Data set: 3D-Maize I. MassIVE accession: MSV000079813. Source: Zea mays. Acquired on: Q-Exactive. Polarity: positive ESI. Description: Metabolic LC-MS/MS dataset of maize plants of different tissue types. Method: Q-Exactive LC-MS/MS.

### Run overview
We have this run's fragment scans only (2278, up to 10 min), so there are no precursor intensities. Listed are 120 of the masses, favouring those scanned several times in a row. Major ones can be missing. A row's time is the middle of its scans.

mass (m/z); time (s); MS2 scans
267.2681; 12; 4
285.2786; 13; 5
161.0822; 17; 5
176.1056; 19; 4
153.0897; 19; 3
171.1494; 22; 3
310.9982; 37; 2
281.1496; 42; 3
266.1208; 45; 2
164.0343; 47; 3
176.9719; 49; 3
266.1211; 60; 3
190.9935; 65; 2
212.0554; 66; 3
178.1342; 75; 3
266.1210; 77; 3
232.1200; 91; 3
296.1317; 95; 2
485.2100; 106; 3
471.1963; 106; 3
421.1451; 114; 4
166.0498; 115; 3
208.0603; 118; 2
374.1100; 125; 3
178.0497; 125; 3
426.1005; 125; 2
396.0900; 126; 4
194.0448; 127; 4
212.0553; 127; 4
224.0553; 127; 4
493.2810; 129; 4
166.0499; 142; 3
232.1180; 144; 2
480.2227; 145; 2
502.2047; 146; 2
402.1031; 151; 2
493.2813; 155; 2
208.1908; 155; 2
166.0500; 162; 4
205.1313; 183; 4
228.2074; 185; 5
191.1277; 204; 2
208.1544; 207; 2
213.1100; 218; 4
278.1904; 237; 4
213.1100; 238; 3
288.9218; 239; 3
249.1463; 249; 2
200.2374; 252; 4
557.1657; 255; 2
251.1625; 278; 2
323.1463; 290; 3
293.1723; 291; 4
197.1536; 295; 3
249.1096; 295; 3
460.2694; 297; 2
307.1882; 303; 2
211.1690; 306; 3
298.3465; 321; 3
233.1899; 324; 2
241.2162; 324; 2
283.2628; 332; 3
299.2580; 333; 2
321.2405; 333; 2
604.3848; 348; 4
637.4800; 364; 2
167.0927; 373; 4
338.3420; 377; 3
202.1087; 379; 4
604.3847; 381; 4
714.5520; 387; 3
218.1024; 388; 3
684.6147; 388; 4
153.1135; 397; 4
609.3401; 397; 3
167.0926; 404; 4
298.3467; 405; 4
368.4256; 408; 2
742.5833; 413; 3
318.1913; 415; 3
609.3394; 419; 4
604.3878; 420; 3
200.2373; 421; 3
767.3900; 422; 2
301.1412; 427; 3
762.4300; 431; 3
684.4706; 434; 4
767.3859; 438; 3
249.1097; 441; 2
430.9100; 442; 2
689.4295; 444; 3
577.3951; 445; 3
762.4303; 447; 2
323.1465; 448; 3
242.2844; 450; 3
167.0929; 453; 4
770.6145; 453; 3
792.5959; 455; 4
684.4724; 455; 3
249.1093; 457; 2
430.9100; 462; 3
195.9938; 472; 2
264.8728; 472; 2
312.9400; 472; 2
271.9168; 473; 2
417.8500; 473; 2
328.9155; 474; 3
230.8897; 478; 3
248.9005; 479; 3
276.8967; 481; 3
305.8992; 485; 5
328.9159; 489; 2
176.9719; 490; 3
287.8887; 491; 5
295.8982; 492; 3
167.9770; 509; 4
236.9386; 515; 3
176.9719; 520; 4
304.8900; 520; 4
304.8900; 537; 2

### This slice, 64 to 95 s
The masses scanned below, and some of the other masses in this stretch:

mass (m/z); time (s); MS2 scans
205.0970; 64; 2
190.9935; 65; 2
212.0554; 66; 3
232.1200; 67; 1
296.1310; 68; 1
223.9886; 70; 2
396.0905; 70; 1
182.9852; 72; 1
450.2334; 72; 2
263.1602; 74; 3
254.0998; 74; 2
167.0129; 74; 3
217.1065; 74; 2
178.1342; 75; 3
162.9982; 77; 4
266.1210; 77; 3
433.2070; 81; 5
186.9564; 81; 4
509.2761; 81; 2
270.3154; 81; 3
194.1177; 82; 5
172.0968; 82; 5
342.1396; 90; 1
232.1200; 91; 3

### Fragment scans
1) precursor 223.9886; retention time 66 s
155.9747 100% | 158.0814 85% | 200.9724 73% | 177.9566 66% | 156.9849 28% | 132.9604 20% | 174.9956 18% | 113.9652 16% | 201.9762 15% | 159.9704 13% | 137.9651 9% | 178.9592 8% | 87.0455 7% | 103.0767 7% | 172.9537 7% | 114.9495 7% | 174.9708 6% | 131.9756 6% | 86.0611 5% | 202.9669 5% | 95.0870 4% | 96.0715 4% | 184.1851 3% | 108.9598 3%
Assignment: Likely inorganic or metal-containing ion. (p = 0.80)

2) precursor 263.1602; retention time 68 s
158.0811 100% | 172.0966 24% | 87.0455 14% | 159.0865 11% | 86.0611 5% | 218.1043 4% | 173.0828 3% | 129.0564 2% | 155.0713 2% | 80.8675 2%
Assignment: Ion formula probably C11H23N2O5+. (p = 0.80).
Peak formulas, by exact mass: m/z 86.0611 C4H8NO+ (C7H15NO4 lost); m/z 158.0811 C7H12NO3+ (C4H11NO2 lost); m/z 172.0966 C8H14NO3+ (C3H9NO2 lost)
Ranked candidates: NCCOCCOCCNC(=O)CCCC(=O)O as [M+H]+ (6%); 2-(butanoylamino)-5-ethoxy-5-oxopentanoic acid, CCCC(=O)NC(CCC(=O)OCC)C(=O)O as [M+NH4]+ (6%); other (88%)

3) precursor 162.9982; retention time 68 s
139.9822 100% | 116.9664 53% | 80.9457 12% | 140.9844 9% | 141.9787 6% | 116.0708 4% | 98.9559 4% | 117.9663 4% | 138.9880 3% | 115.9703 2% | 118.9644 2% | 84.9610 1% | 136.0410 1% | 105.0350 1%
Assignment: Likely inorganic or metal-containing ion. (p = 0.80)

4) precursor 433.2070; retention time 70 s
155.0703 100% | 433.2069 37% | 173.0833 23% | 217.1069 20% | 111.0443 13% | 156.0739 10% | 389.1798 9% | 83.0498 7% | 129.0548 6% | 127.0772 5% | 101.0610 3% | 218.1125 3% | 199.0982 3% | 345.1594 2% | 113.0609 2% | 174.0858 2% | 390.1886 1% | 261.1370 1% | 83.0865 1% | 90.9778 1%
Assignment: Tentatively 1,4,7,14,17,20-hexaoxacyclohexacosane-8,13,21,26-tetrone, O=C1CCCCC(=O)OCCOCCOC(=O)CCCCC(=O)OCCOCCO1 (C20H32O10, [M+H]+). (p = 0.67).
Peak formulas, by exact mass: m/z 83.0498 C5H7O+; m/z 111.0443 C6H7O2+; m/z 129.0548 C6H9O3+; m/z 155.0703 C8H11O3+; m/z 217.1069 C10H17O5+; m/z 433.2069 precursor
Ranked candidates for C20H32O10 [M+H]+: 1,4,7,14,17,20-hexaoxacyclohexacosane-8,13,21,26-tetrone, O=C1CCCCC(=O)OCCOCCOC(=O)CCCCC(=O)OCCOCCO1 (67%); other (33%)

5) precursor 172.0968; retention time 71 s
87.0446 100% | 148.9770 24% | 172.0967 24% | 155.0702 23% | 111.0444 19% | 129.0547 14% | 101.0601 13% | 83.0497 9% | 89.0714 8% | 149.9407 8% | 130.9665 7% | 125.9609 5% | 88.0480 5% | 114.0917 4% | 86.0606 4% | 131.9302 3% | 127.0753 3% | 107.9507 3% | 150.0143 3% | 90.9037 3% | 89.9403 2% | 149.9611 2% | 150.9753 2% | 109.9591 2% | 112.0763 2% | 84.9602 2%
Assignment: Ion formula probably C8H14NO3+. (p = 0.80).
Peak formulas, by exact mass: m/z 83.0497 C5H7O+ (C3H7NO2 lost); m/z 87.0446 C4H7O2+ (C4H7NO lost); m/z 101.0601 C5H9O2+ (C3H5NO lost); m/z 111.0444 C6H7O2+ (C2H7NO lost); m/z 114.0917 C6H12NO+ (C2H2O2 lost); m/z 129.0547 C6H9O3+ (C2H5N lost); m/z 155.0702 C8H11O3+ (NH3 lost); m/z 172.0967 precursor

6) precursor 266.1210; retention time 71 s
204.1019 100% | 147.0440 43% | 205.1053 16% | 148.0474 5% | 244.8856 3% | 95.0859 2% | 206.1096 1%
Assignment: Likely formula C14H20NO2S ([M]+, ion C14H20NO2S+). (p = 0.87).
Peak formulas, by exact mass: m/z 147.0440 C9H7O2+ (C5H13NS lost); m/z 204.1019 C12H14NO2+ (C2H6S lost)
Ranked candidates for C14H20NO2S [M]+: C[S+](C)CCCNC(=O)C=Cc1ccc(O)cc1 (in silico) (24%); other (76%)

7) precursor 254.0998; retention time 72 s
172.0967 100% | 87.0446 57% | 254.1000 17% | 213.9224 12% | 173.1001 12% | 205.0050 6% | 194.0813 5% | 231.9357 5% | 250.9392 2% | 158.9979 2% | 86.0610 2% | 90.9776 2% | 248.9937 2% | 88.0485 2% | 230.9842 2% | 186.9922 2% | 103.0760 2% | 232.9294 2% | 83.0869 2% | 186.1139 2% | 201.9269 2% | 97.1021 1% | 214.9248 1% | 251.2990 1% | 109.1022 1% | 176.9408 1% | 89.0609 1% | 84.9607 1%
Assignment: Likely formula C10H17NO5 ([M+Na]+, ion C10H17NNaO5+). This scan alone may not settle the call. (p = 0.71).
Peak formulas, by exact mass: m/z 87.0446 C4H7O2+ (C6H10NNaO3 lost); m/z 172.0967 C8H14NO3+ (C2H3NaO2 lost); m/z 194.0813 C10H12NO3+; m/z 254.1000 precursor
Ranked candidates for C10H17NO5 [M+Na]+: 2-[acetyl(2-acetyloxyethyl)amino]ethyl acetate, CC(=O)OCCN(CCOC(C)=O)C(C)=O (29%); other (71%)

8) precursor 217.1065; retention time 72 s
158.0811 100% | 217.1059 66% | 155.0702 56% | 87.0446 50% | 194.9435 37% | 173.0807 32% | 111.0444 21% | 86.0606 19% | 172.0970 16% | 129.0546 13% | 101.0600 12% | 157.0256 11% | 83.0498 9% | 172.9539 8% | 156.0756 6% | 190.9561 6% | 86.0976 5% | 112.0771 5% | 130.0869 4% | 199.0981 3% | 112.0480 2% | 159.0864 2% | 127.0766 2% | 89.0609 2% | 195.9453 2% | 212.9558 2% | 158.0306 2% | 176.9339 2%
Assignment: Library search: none. No formula scored well. By mass alone: 111.0444 C6H7O2+, 101.0600 C5H9O2+, 87.0446 C4H7O2+, 86.0606 C4H8NO+, 83.0498 C5H7O+.

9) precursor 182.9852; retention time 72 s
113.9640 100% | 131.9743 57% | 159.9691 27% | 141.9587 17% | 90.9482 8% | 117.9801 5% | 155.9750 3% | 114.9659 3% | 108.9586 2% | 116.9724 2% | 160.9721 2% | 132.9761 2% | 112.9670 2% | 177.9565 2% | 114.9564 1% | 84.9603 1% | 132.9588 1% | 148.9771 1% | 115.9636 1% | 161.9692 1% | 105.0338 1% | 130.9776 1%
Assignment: Likely inorganic or metal-containing ion. (p = 0.80)

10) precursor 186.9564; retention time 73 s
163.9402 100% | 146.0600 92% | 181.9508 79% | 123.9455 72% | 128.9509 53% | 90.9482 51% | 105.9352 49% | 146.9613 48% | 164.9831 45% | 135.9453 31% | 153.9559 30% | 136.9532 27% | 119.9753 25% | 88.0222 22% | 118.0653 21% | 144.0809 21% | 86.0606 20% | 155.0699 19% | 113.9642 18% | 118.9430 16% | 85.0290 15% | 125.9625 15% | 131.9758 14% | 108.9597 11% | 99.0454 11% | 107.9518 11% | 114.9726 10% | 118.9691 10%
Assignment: Likely inorganic or metal-containing ion. (p = 0.80)

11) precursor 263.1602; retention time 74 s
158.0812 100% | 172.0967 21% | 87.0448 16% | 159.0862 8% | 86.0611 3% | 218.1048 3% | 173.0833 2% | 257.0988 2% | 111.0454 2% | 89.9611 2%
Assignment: Ion formula probably C11H23N2O5+. (p = 0.80).
Peak formulas, by exact mass: m/z 87.0448 C4H7O2+ (C7H16N2O3 lost); m/z 158.0812 C7H12NO3+ (C4H11NO2 lost); m/z 172.0967 C8H14NO3+ (C3H9NO2 lost)
Ranked candidates: NCCOCCOCCNC(=O)CCCC(=O)O as [M+H]+ (6%); 2-(butanoylamino)-5-ethoxy-5-oxopentanoic acid, CCCC(=O)NC(CCC(=O)OCC)C(=O)O as [M+NH4]+ (6%); other (88%)

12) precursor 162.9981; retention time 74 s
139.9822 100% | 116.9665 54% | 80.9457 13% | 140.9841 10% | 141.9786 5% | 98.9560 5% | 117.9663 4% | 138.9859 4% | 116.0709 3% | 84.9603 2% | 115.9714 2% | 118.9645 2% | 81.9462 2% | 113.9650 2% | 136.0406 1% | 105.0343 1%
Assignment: Likely inorganic or metal-containing ion. (p = 0.80)

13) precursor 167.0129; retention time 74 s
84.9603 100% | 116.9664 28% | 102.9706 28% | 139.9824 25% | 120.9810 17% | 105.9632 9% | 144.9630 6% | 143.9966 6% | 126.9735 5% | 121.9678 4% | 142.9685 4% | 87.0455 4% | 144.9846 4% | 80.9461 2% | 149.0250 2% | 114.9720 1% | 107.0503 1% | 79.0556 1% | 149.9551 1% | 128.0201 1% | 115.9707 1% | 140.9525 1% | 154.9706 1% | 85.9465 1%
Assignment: Likely inorganic or metal-containing ion. (p = 0.80)

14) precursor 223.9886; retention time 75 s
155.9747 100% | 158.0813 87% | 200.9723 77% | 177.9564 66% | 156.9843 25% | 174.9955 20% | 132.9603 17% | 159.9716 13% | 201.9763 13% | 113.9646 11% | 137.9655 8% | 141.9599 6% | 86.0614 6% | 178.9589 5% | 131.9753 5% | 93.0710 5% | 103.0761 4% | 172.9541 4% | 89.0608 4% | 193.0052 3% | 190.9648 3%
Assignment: Likely inorganic or metal-containing ion. (p = 0.80)

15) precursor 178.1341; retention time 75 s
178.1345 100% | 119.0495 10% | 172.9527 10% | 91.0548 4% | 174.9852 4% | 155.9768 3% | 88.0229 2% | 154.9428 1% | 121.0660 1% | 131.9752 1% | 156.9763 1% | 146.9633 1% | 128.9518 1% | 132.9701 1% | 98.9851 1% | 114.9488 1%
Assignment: Ion formula probably C10H16N3+. This spectrum alone may not be enough to confirm it.

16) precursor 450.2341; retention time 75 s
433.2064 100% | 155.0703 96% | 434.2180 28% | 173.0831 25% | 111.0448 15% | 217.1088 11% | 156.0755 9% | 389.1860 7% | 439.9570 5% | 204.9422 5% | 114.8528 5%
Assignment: Composition C20H36NO10+; not identified further. (p = 0.99).
Peak formulas, by exact mass: m/z 111.0448 C6H7O2+; m/z 155.0703 C8H11O3+; m/z 217.1088 C10H17O5+; m/z 434.2180 C20H34O10+•

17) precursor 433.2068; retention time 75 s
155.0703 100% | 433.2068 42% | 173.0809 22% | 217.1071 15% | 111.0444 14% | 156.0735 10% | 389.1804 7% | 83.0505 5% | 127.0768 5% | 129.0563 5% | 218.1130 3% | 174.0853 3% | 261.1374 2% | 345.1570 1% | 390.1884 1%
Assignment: Tentatively 1,4,7,14,17,20-hexaoxacyclohexacosane-8,13,21,26-tetrone, O=C1CCCCC(=O)OCCOCCOC(=O)CCCCC(=O)OCCOCCO1 (C20H32O10, [M+H]+). (p = 0.67).
Peak formulas, by exact mass: m/z 111.0444 C6H7O2+; m/z 127.0768 C7H11O2+; m/z 155.0703 C8H11O3+; m/z 173.0809 C8H13O4+; m/z 217.1071 C10H17O5+; m/z 389.1804 C18H29O9+ (C2H4O lost); m/z 433.2068 precursor
Ranked candidates for C20H32O10 [M+H]+: 1,4,7,14,17,20-hexaoxacyclohexacosane-8,13,21,26-tetrone, O=C1CCCCC(=O)OCCOCCOC(=O)CCCCC(=O)OCCOCCO1 (67%); other (33%)

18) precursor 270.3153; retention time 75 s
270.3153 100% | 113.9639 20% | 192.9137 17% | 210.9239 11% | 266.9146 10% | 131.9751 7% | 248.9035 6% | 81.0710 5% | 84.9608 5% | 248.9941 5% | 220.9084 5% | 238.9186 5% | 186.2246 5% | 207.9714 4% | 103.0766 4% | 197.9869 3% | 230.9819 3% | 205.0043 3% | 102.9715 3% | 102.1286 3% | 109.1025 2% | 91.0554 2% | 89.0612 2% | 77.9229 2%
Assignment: Ion formula probably C18H40N+. This scan alone may not settle the call.

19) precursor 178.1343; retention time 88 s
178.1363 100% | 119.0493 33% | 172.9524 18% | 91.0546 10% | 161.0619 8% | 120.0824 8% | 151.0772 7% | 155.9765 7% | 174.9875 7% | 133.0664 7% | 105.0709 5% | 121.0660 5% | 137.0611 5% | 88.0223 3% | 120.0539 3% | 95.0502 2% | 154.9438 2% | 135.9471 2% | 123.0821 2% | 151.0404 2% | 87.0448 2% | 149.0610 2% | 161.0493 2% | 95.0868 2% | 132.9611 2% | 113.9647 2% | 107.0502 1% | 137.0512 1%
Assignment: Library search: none. No formula scored well. By mass alone: 105.0709 C8H9+, 91.0546 C7H7+.

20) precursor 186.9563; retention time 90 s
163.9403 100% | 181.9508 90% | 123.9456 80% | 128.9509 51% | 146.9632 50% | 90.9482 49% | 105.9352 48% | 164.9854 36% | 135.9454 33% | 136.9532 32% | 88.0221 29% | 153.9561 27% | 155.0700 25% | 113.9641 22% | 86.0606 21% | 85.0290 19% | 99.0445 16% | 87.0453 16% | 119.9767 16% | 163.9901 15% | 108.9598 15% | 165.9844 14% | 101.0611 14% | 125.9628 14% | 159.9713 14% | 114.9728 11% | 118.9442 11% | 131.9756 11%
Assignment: Likely inorganic or metal-containing ion. (p = 0.80)

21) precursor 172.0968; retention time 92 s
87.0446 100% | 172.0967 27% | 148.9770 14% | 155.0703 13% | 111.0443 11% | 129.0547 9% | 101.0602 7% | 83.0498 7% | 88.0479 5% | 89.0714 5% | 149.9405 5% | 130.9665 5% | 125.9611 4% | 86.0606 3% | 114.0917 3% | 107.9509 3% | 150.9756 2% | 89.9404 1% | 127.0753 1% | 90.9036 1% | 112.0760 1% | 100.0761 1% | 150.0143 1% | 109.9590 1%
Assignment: Ion formula probably C8H14NO3+. (p = 0.80).
Peak formulas, by exact mass: m/z 83.0498 C5H7O+ (C3H7NO2 lost); m/z 87.0446 C4H7O2+ (C4H7NO lost); m/z 101.0602 C5H9O2+ (C3H5NO lost); m/z 111.0443 C6H7O2+ (C2H7NO lost); m/z 129.0547 C6H9O3+ (C2H5N lost); m/z 155.0703 C8H11O3+ (NH3 lost); m/z 172.0967 precursor

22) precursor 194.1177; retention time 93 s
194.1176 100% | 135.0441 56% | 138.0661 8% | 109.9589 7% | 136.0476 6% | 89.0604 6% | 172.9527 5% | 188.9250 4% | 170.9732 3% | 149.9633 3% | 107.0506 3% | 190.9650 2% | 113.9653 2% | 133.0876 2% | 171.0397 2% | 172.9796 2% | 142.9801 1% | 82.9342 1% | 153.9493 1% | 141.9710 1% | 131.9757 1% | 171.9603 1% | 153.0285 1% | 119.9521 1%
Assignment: Composition C11H16NO2+; not identified further. This scan alone may not settle the call. (p = 0.96).
Peak formulas, by exact mass: m/z 135.0441 C8H7O2+ (C3H9N lost); m/z 194.1176 precursor

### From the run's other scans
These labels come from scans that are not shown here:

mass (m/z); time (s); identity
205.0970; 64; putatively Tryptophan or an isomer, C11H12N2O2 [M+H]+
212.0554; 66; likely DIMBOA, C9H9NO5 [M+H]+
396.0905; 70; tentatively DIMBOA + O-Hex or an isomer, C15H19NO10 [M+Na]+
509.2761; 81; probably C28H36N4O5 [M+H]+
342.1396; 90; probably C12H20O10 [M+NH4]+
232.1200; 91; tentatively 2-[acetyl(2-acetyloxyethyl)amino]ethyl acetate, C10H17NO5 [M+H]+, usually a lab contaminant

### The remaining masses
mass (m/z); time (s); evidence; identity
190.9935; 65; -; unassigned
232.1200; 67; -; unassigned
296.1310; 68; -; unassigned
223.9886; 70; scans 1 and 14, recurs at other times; probably an inorganic or metal-containing ion (perhaps background, or a peak's tail)
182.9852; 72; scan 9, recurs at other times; probably an inorganic or metal-containing ion (perhaps background, or a peak's tail)
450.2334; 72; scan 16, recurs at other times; C20H36NO10+ (perhaps background, or a peak's tail)
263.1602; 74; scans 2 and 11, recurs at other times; tentatively C11H23N2O5+ (perhaps background, or a peak's tail)
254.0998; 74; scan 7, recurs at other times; probably C10H17NO5 [M+Na]+ (perhaps background, or a peak's tail)
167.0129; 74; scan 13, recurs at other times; probably an inorganic or metal-containing ion (perhaps background, or a peak's tail)
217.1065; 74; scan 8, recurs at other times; unassigned (perhaps background, or a peak's tail)
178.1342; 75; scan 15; tentatively C10H16N3+
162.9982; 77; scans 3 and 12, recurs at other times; probably an inorganic or metal-containing ion (perhaps background, or a peak's tail)
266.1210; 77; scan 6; probably C14H20NO2S [M]+
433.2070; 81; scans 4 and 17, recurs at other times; tentatively 1,4,7,14,17,20-hexaoxacyclohexacosane-8,13,21,26-tetrone, C20H32O10 [M+H]+, usually a lab contaminant (perhaps background, or a peak's tail)
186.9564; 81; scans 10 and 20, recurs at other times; probably an inorganic or metal-containing ion (perhaps background, or a peak's tail)
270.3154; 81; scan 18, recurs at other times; tentatively C18H40N+ (perhaps background, or a peak's tail)
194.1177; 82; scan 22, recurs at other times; probably C11H16NO2+ (perhaps background, or a peak's tail)
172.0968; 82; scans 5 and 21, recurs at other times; tentatively C8H14NO3+ (perhaps background, or a peak's tail)